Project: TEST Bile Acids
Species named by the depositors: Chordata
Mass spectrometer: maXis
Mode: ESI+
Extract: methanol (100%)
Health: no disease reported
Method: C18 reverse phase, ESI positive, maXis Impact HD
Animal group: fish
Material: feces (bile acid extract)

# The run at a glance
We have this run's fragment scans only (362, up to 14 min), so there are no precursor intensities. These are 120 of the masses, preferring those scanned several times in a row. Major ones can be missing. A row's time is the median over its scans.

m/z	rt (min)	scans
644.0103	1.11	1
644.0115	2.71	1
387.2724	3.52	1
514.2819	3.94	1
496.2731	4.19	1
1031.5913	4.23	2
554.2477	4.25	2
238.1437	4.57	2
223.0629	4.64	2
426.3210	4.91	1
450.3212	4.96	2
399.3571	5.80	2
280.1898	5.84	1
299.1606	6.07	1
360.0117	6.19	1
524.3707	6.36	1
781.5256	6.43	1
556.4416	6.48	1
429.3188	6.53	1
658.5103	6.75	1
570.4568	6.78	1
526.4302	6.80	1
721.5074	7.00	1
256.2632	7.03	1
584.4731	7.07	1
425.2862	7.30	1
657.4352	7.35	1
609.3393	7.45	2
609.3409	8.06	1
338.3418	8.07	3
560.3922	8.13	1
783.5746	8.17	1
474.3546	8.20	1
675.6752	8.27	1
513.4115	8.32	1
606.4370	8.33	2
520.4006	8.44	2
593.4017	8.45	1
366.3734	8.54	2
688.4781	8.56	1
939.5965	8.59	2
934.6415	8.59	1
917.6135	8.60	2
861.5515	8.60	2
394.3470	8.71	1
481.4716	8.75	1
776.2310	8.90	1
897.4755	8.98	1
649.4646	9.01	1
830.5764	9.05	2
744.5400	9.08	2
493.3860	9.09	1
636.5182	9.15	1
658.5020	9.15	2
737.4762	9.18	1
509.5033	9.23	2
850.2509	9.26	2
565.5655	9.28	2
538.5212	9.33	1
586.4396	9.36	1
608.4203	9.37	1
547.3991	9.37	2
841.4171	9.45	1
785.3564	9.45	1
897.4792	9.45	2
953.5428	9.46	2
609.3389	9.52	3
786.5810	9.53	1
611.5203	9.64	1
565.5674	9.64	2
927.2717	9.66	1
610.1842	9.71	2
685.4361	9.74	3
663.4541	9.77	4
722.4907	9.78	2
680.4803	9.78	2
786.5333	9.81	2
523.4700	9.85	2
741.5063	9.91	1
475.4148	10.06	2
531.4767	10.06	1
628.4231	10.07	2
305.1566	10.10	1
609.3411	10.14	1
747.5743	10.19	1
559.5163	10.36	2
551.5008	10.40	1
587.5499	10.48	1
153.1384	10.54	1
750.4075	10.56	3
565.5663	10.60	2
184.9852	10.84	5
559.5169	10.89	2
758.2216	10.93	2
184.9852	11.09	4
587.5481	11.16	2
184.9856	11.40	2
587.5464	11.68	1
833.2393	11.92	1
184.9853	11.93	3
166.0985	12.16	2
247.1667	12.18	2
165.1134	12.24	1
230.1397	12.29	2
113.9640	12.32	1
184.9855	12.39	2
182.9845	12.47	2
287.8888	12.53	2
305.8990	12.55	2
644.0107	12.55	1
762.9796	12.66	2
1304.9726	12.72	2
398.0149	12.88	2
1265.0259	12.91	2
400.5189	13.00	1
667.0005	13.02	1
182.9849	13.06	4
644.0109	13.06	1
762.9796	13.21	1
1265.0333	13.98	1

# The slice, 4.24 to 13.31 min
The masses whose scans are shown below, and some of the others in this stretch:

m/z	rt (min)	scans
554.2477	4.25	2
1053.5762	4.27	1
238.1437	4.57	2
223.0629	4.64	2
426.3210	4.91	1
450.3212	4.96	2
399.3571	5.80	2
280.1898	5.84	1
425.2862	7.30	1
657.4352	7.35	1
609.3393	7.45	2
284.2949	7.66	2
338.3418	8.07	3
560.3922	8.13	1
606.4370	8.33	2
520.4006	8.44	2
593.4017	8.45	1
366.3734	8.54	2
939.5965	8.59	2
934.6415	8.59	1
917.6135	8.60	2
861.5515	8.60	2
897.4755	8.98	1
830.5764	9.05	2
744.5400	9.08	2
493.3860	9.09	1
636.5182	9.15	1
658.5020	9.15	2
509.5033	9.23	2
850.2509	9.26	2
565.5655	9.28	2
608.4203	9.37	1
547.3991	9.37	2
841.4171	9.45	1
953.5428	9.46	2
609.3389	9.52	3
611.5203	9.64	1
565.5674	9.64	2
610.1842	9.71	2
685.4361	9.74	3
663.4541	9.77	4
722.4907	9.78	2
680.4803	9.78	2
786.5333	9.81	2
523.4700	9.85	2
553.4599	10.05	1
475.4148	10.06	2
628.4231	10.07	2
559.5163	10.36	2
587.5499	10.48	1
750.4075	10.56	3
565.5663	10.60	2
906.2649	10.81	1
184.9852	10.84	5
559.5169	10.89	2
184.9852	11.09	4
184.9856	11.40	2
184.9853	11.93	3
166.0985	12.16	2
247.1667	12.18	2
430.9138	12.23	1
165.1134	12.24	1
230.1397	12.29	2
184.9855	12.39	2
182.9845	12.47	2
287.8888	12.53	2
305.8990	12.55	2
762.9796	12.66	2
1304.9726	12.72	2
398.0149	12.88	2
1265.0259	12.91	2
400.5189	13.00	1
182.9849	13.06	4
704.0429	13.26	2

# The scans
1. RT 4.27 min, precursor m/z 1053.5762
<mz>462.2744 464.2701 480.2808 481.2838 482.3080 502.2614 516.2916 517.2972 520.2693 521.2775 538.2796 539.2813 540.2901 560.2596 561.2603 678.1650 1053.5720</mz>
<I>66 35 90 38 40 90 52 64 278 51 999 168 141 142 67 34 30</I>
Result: The ion is C52H90N2NaO14S2+. Some main peaks are unassigned, so the spectrum may be mixed.

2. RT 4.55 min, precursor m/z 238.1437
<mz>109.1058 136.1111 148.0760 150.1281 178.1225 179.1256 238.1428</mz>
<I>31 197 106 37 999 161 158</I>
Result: C13H20NO3+; most likely C13H19NO3 as [M+H]+. No structure assigned. This scan alone may not settle the call. (p = 0.72)

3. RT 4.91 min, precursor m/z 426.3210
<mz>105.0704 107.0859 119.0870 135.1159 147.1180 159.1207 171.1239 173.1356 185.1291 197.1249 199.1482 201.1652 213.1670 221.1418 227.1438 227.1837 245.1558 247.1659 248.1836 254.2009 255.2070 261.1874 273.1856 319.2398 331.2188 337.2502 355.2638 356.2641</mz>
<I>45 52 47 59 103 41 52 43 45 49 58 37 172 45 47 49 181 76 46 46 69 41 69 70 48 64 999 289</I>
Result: Tentative composition C24H44NO5+. This ion alone may not settle the call. (p = 0.56)

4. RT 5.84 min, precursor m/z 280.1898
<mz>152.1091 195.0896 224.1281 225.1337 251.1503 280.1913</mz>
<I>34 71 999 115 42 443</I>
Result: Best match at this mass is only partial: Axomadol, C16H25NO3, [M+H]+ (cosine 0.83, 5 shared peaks). Formula: undetermined. Mass differences fit C4H8 to 224.1281.

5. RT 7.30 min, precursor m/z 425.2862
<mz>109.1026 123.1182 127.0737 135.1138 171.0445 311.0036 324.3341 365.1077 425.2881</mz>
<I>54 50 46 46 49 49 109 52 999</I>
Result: Tentative composition C22H42NaO6+.

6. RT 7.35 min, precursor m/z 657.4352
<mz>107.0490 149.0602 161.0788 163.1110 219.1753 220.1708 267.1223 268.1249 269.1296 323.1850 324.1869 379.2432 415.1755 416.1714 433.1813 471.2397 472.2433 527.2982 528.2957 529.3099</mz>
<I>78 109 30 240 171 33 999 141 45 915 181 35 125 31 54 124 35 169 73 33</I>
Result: Fragment formulas: 527.2982 C31H43O7+, 323.1850 C18H27O5+, 267.1223 C14H19O5+, 163.1110 C11H15O+. [M+H]+ of C39H60O8; best candidate, uncertain: CC(C)(C)c1cc(CCC(=O)OCC(CO)(CO)COC(=O)CCc2cc(C(C)(C)C)c(O)c(C(C)(C)C)c2)cc(C(C)(C)C)c1O. (p = 0.64).
Ranked candidates for C39H60O8 [M+H]+:
CC(C)(C)c1cc(CCC(=O)OCC(CO)(CO)COC(=O)CCc2cc(C(C)(C)C)c(O)c(C(C)(C)C)c2)cc(C(C)(C)C)c1O: 0.64
CC(C)(C)c1cc(CCC(=O)OCC(C)(COC(=O)CCc2cc(C(C)(C)C)c(O)c(C(C)(C)C)c2)C(O)O)cc(C(C)(C)C)c1O: 0.07
none of these: 0.29

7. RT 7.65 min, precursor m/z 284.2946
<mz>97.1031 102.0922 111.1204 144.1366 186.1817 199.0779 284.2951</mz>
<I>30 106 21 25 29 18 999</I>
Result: The ion is C18H38NO+. This scan alone may not settle the call.

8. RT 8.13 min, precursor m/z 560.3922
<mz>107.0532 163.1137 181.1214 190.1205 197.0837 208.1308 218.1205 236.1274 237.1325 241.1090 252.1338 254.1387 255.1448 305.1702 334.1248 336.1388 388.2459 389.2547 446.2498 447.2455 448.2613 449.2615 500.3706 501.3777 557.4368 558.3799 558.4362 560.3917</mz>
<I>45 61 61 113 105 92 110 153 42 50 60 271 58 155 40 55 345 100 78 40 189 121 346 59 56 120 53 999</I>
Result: Peaks explained: 500.3706 C29H51NNaO4+, 388.2459 C21H35NNaO4+. C31H55NNaO6+; most likely C31H55NO6 as [M+Na]+. No structure assigned. (p = 0.81)

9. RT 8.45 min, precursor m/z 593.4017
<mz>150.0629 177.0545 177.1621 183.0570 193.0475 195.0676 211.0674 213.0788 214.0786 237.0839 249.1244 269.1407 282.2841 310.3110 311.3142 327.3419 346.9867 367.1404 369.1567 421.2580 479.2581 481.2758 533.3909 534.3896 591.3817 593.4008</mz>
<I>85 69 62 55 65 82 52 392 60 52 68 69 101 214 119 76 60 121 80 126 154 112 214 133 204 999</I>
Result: The ion is C32H58NaO8+. This scan alone may not settle the call.

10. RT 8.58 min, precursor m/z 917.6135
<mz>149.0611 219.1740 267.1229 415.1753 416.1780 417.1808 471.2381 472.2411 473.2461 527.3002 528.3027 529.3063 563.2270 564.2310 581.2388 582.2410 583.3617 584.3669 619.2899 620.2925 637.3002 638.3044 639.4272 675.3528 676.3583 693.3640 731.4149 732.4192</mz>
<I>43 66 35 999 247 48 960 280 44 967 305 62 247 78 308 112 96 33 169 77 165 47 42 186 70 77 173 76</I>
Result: Peaks explained: 527.3002 C31H43O7+, 471.2381 C27H35O7+, 415.1753 C23H27O7+. [M+H]+ of C56H84O10; best candidate, uncertain: CC(C)(C)c1cc(CCC(=O)OCC(CO)(COC(=O)CCc2cc(C(C)(C)C)c(O)c(C(C)(C)C)c2)COC(=O)CCc2cc(C(C)(C)C)c(O)c(C(C)(C)C)c2)cc(C(C)(C)C)c1O. (p = 0.64).
Ranked candidates for C56H84O10 [M+H]+:
CC(C)(C)c1cc(CCC(=O)OCC(CO)(COC(=O)CCc2cc(C(C)(C)C)c(O)c(C(C)(C)C)c2)COC(=O)CCc2cc(C(C)(C)C)c(O)c(C(C)(C)C)c2)cc(C(C)(C)C)c1O: 0.64
none of these: 0.36

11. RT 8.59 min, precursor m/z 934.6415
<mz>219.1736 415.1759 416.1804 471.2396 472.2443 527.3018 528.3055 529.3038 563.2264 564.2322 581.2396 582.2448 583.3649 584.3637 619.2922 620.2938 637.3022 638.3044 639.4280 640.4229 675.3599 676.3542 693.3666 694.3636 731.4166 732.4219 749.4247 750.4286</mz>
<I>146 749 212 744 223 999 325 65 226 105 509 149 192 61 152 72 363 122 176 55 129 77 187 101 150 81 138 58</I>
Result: Appears at about the same time as scan 10, and the two masses fit one molecule, C56H84O10, as [M+H]+ there and [M+NH4]+ here. The ion is then C56H88NO10+.

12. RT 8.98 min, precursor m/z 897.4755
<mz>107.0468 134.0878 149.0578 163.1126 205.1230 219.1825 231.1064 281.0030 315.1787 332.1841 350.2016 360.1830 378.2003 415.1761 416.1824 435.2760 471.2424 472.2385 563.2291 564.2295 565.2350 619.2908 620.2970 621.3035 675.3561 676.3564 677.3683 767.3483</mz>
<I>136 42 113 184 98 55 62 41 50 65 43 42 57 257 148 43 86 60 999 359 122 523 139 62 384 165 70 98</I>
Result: Fragments: 619.2908 C36H43O9+, 563.2291 C32H35O9+, 471.2424 C20H39O12+, 415.1761 C23H27O7+, 205.1230 C13H17O2+, 163.1126 C11H15O+. Tentative composition C53H69O12+. (p = 0.57).
Ranked candidates for C53H68O12 [M+H]+:
CC(C)(C)c1cc(CCC(=O)OCC(COC(=O)CCc2ccc(O)cc2)(COC(=O)CCc2ccc(O)cc2)COC(=O)CCc2cc(C(C)(C)C)c(O)c(C(C)(C)C)c2)ccc1O (in silico): 0.14
none of these: 0.86

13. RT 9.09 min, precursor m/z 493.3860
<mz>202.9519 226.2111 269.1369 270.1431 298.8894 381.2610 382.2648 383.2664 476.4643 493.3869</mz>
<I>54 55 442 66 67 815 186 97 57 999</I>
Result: C28H54NaO5+; most likely C28H54O5 as [M+Na]+. No structure assigned. (p = 0.82).
Ranked candidates for C28H54O5 [M+Na]+:
2-ethylhexyl 6-[6-(2-ethylhexoxy)-6-oxohexoxy]hexanoate, CCCCC(CC)COC(=O)CCCCCOCCCCCC(=O)OCC(CC)CCCC: 0.21
CCCCC(CC)COC(=O)CC(OCC(CC)CCCC)C(=O)OCC(CC)CCCC (in silico): 0.03
none of these: 0.76

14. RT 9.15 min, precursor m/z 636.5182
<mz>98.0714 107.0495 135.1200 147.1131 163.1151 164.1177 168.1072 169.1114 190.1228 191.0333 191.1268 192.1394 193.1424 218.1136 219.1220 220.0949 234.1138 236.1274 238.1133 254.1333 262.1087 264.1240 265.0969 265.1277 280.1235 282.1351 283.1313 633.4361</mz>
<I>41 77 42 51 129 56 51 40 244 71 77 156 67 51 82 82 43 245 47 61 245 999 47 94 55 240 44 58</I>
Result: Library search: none. Formula: undetermined. Small ions: 147.1131 C6H15N2O2+, 107.0495 C7H7O+.

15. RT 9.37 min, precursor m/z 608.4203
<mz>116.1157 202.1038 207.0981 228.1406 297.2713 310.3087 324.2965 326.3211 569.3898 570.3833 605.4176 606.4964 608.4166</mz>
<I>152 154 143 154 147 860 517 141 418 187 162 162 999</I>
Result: Tentative composition C36H60NNaO3P+. This ion alone may not settle the call.

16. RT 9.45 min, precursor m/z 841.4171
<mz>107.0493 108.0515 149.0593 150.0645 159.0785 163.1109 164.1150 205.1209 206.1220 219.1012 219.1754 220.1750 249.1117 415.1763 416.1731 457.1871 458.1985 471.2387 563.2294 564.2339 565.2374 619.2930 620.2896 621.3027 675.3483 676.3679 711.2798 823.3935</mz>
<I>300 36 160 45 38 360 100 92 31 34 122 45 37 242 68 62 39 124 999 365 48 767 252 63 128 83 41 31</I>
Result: Assigned product ions: 415.1763 C23H27O7+, 163.1109 C11H15O+, 107.0493 C7H7O+. The ion is C49H61O12+.

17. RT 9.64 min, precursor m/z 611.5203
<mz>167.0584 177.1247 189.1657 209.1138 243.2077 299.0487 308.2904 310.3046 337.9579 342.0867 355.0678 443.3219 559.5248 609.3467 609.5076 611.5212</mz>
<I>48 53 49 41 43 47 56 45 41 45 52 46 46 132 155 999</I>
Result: Likely siloxane background ion. This scan alone may not settle the call. (p = 0.87)

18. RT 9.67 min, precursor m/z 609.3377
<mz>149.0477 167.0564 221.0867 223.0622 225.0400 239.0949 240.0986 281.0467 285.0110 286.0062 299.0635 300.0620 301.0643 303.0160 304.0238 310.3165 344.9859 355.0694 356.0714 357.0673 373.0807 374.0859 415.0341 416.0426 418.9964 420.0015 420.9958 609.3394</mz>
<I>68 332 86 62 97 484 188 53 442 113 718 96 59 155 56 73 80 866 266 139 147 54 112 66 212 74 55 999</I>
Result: Likely siloxane background ion. (p = 0.95)

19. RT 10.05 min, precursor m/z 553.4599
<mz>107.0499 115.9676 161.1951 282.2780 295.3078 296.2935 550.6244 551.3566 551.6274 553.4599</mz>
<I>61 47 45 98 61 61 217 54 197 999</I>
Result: The ion is C35H62NaO3+. This ion alone may not settle the call.

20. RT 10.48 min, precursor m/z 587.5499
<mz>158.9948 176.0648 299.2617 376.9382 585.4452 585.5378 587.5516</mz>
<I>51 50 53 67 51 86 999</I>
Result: Tentative composition C36H72N2NaO2+. This ion alone may not settle the call.

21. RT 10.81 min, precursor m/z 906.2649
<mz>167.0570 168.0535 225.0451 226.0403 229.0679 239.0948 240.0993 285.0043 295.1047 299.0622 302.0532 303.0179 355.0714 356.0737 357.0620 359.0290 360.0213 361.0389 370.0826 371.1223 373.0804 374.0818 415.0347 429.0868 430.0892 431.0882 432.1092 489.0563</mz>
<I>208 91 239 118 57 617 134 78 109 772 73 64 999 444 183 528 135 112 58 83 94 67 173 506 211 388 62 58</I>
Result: Likely siloxane background ion. (p = 0.95)

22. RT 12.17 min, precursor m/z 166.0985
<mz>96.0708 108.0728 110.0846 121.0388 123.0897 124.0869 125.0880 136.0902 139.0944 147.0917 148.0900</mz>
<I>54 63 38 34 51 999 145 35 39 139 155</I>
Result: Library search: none. Formula: undetermined. Mass differences fit C2H2O to 124.0869. Small ions: 124.0869 C6H10N3+.

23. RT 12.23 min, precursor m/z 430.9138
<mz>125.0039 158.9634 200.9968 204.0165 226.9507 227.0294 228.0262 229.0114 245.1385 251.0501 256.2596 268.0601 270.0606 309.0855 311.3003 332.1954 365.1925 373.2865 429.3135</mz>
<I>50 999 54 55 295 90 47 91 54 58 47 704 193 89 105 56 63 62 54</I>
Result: Likely salt cluster ion. (p = 0.91)

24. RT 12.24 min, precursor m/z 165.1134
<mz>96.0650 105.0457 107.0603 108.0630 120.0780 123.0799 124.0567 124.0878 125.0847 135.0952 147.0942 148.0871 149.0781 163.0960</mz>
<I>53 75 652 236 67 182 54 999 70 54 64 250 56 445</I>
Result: The ion is C8H13N4+. This scan alone may not settle the call. (p = 0.98)

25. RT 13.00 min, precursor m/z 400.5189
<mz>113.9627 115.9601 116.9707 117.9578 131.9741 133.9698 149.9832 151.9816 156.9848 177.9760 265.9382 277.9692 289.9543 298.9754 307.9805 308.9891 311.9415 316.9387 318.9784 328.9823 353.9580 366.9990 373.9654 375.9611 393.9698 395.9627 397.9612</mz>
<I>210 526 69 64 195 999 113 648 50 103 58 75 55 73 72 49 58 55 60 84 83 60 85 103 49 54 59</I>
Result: Likely inorganic or metal-containing ion. (p = 0.80)

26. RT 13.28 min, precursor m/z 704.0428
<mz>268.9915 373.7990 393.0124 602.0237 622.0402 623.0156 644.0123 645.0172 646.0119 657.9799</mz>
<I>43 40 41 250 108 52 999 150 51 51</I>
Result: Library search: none. Formula: undetermined.

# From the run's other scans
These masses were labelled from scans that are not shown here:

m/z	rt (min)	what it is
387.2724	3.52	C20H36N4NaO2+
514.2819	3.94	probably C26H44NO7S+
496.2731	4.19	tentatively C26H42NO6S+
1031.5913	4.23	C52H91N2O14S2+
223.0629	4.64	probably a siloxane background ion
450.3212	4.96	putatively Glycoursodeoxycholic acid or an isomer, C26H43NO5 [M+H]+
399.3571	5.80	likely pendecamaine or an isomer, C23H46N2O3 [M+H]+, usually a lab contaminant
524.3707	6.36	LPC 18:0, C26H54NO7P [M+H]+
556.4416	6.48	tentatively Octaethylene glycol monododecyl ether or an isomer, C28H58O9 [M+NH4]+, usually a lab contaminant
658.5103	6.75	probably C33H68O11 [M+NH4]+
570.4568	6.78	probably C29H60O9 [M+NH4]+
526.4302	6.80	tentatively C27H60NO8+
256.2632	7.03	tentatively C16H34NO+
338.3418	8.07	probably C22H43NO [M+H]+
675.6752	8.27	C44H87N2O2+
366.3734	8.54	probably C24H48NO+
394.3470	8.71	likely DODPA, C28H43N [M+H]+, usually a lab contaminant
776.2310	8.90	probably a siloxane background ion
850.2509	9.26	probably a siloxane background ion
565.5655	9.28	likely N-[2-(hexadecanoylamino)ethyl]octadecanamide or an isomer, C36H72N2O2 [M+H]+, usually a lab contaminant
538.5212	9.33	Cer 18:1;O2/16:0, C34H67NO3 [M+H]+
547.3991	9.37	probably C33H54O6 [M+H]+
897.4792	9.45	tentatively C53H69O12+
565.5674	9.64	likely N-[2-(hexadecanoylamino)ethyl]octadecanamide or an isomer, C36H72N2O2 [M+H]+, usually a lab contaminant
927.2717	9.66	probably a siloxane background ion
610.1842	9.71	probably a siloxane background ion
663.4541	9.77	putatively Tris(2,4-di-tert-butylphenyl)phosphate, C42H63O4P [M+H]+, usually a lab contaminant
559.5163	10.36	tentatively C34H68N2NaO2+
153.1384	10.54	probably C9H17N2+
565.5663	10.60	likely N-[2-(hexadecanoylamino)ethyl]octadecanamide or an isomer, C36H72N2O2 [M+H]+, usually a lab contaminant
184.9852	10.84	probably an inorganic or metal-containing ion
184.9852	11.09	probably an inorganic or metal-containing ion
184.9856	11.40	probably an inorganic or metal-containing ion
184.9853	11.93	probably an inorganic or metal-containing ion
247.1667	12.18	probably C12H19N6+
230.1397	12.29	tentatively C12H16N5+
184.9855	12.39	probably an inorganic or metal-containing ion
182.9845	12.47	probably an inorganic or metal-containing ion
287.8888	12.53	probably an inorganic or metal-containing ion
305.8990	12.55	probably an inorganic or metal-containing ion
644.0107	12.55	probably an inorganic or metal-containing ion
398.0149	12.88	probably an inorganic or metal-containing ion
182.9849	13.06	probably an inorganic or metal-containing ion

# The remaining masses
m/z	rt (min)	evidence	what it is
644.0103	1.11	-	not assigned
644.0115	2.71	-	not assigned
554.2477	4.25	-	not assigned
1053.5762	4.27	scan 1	probably C52H90N2NaO14S2+ (the spectrum may be mixed)
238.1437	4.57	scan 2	probably C13H19NO3 [M+H]+
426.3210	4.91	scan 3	tentatively C24H44NO5+
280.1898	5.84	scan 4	not assigned
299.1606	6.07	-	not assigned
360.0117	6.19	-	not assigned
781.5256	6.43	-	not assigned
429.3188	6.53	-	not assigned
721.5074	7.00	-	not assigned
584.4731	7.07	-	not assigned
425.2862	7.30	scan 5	tentatively C22H42NaO6+
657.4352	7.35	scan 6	tentatively CC(C)(C)c1cc(CCC(=O)OCC(CO)(CO)COC(=O)CCc2cc(C(C)(C)C)c(O)c(C(C)(C)C)c2)cc(C(C)(C)C)c1O, C39H60O8 [M+H]+, usually a lab contaminant
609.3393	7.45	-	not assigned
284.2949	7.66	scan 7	probably C18H38NO+
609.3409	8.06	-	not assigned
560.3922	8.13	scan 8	probably C31H55NO6 [M+Na]+
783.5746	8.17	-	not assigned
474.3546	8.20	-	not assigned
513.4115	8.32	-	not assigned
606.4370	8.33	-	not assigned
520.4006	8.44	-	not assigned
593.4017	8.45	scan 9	probably C32H58NaO8+
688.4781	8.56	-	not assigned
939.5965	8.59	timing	probably [M+Na]+ of the molecule that gives 917.6135 (C56H84O10), usually a lab contaminant
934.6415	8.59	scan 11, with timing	probably [M+NH4]+ of the molecule that gives 917.6135 (C56H84O10), usually a lab contaminant
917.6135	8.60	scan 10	tentatively CC(C)(C)c1cc(CCC(=O)OCC(CO)(COC(=O)CCc2cc(C(C)(C)C)c(O)c(C(C)(C)C)c2)COC(=O)CCc2cc(C(C)(C)C)c(O)c(C(C)(C)C)c2)cc(C(C)(C)C)c1O, C56H84O10 [M+H]+, usually a lab contaminant
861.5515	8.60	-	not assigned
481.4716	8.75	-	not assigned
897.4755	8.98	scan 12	tentatively C53H69O12+
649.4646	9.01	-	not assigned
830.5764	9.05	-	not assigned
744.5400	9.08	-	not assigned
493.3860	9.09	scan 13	probably C28H54O5 [M+Na]+
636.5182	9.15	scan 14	not assigned
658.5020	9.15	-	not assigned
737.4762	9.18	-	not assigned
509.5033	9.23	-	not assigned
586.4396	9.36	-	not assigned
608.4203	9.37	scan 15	tentatively C36H60NNaO3P+
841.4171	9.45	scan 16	probably C49H61O12+
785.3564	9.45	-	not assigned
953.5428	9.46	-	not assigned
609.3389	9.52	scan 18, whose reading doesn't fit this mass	not assigned
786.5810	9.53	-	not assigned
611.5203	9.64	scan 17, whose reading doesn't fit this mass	not assigned
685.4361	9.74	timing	probably [M+Na]+ of the molecule that gives 663.4541 (putatively Tris(2,4-di-tert-butylphenyl)phosphate), usually a lab contaminant
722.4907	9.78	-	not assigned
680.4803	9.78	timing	probably [M+NH4]+ of the molecule that gives 663.4541 (putatively Tris(2,4-di-tert-butylphenyl)phosphate), usually a lab contaminant
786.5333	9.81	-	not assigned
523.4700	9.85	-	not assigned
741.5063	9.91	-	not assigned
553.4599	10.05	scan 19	probably C35H62NaO3+
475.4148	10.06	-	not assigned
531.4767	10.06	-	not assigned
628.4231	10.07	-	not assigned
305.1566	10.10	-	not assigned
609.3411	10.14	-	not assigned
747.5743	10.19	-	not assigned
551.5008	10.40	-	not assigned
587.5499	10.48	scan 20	tentatively C36H72N2NaO2+
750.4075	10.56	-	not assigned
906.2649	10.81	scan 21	probably a siloxane background ion
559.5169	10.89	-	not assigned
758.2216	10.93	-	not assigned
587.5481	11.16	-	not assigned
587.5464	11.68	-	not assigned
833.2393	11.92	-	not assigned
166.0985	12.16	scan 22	not assigned
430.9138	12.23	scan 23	probably a salt cluster ion
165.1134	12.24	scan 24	probably C8H13N4+
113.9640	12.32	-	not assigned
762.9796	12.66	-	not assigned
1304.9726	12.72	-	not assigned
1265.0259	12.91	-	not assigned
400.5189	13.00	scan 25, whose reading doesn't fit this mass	not assigned
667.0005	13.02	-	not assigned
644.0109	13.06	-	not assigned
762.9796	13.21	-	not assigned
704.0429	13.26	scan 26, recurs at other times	not assigned (perhaps background, or a peak's tail)
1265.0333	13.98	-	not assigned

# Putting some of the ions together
- At 8.60 min, 3 masses probably come from one molecule, tentatively CC(C)(C)c1cc(CCC(=O)OCC(CO)(COC(=O)CCc2cc(C(C)(C)C)c(O)c(C(C)(C)C)c2)COC(=O)CCc2cc(C(C)(C)C)c(O)c(C(C)(C)C)c2)cc(C(C)(C)C)c1O (C56H84O10), usually a lab contaminant: 917.6135 [M+H]+, 939.5965 [M+Na]+ and 934.6415 [M+NH4]+.
- At 9.77 min, 3 masses probably come from one molecule, putatively Tris(2,4-di-tert-butylphenyl)phosphate (C42H63O4P), usually a lab contaminant: 663.4541 [M+H]+, 685.4361 [M+Na]+ and 680.4803 [M+NH4]+.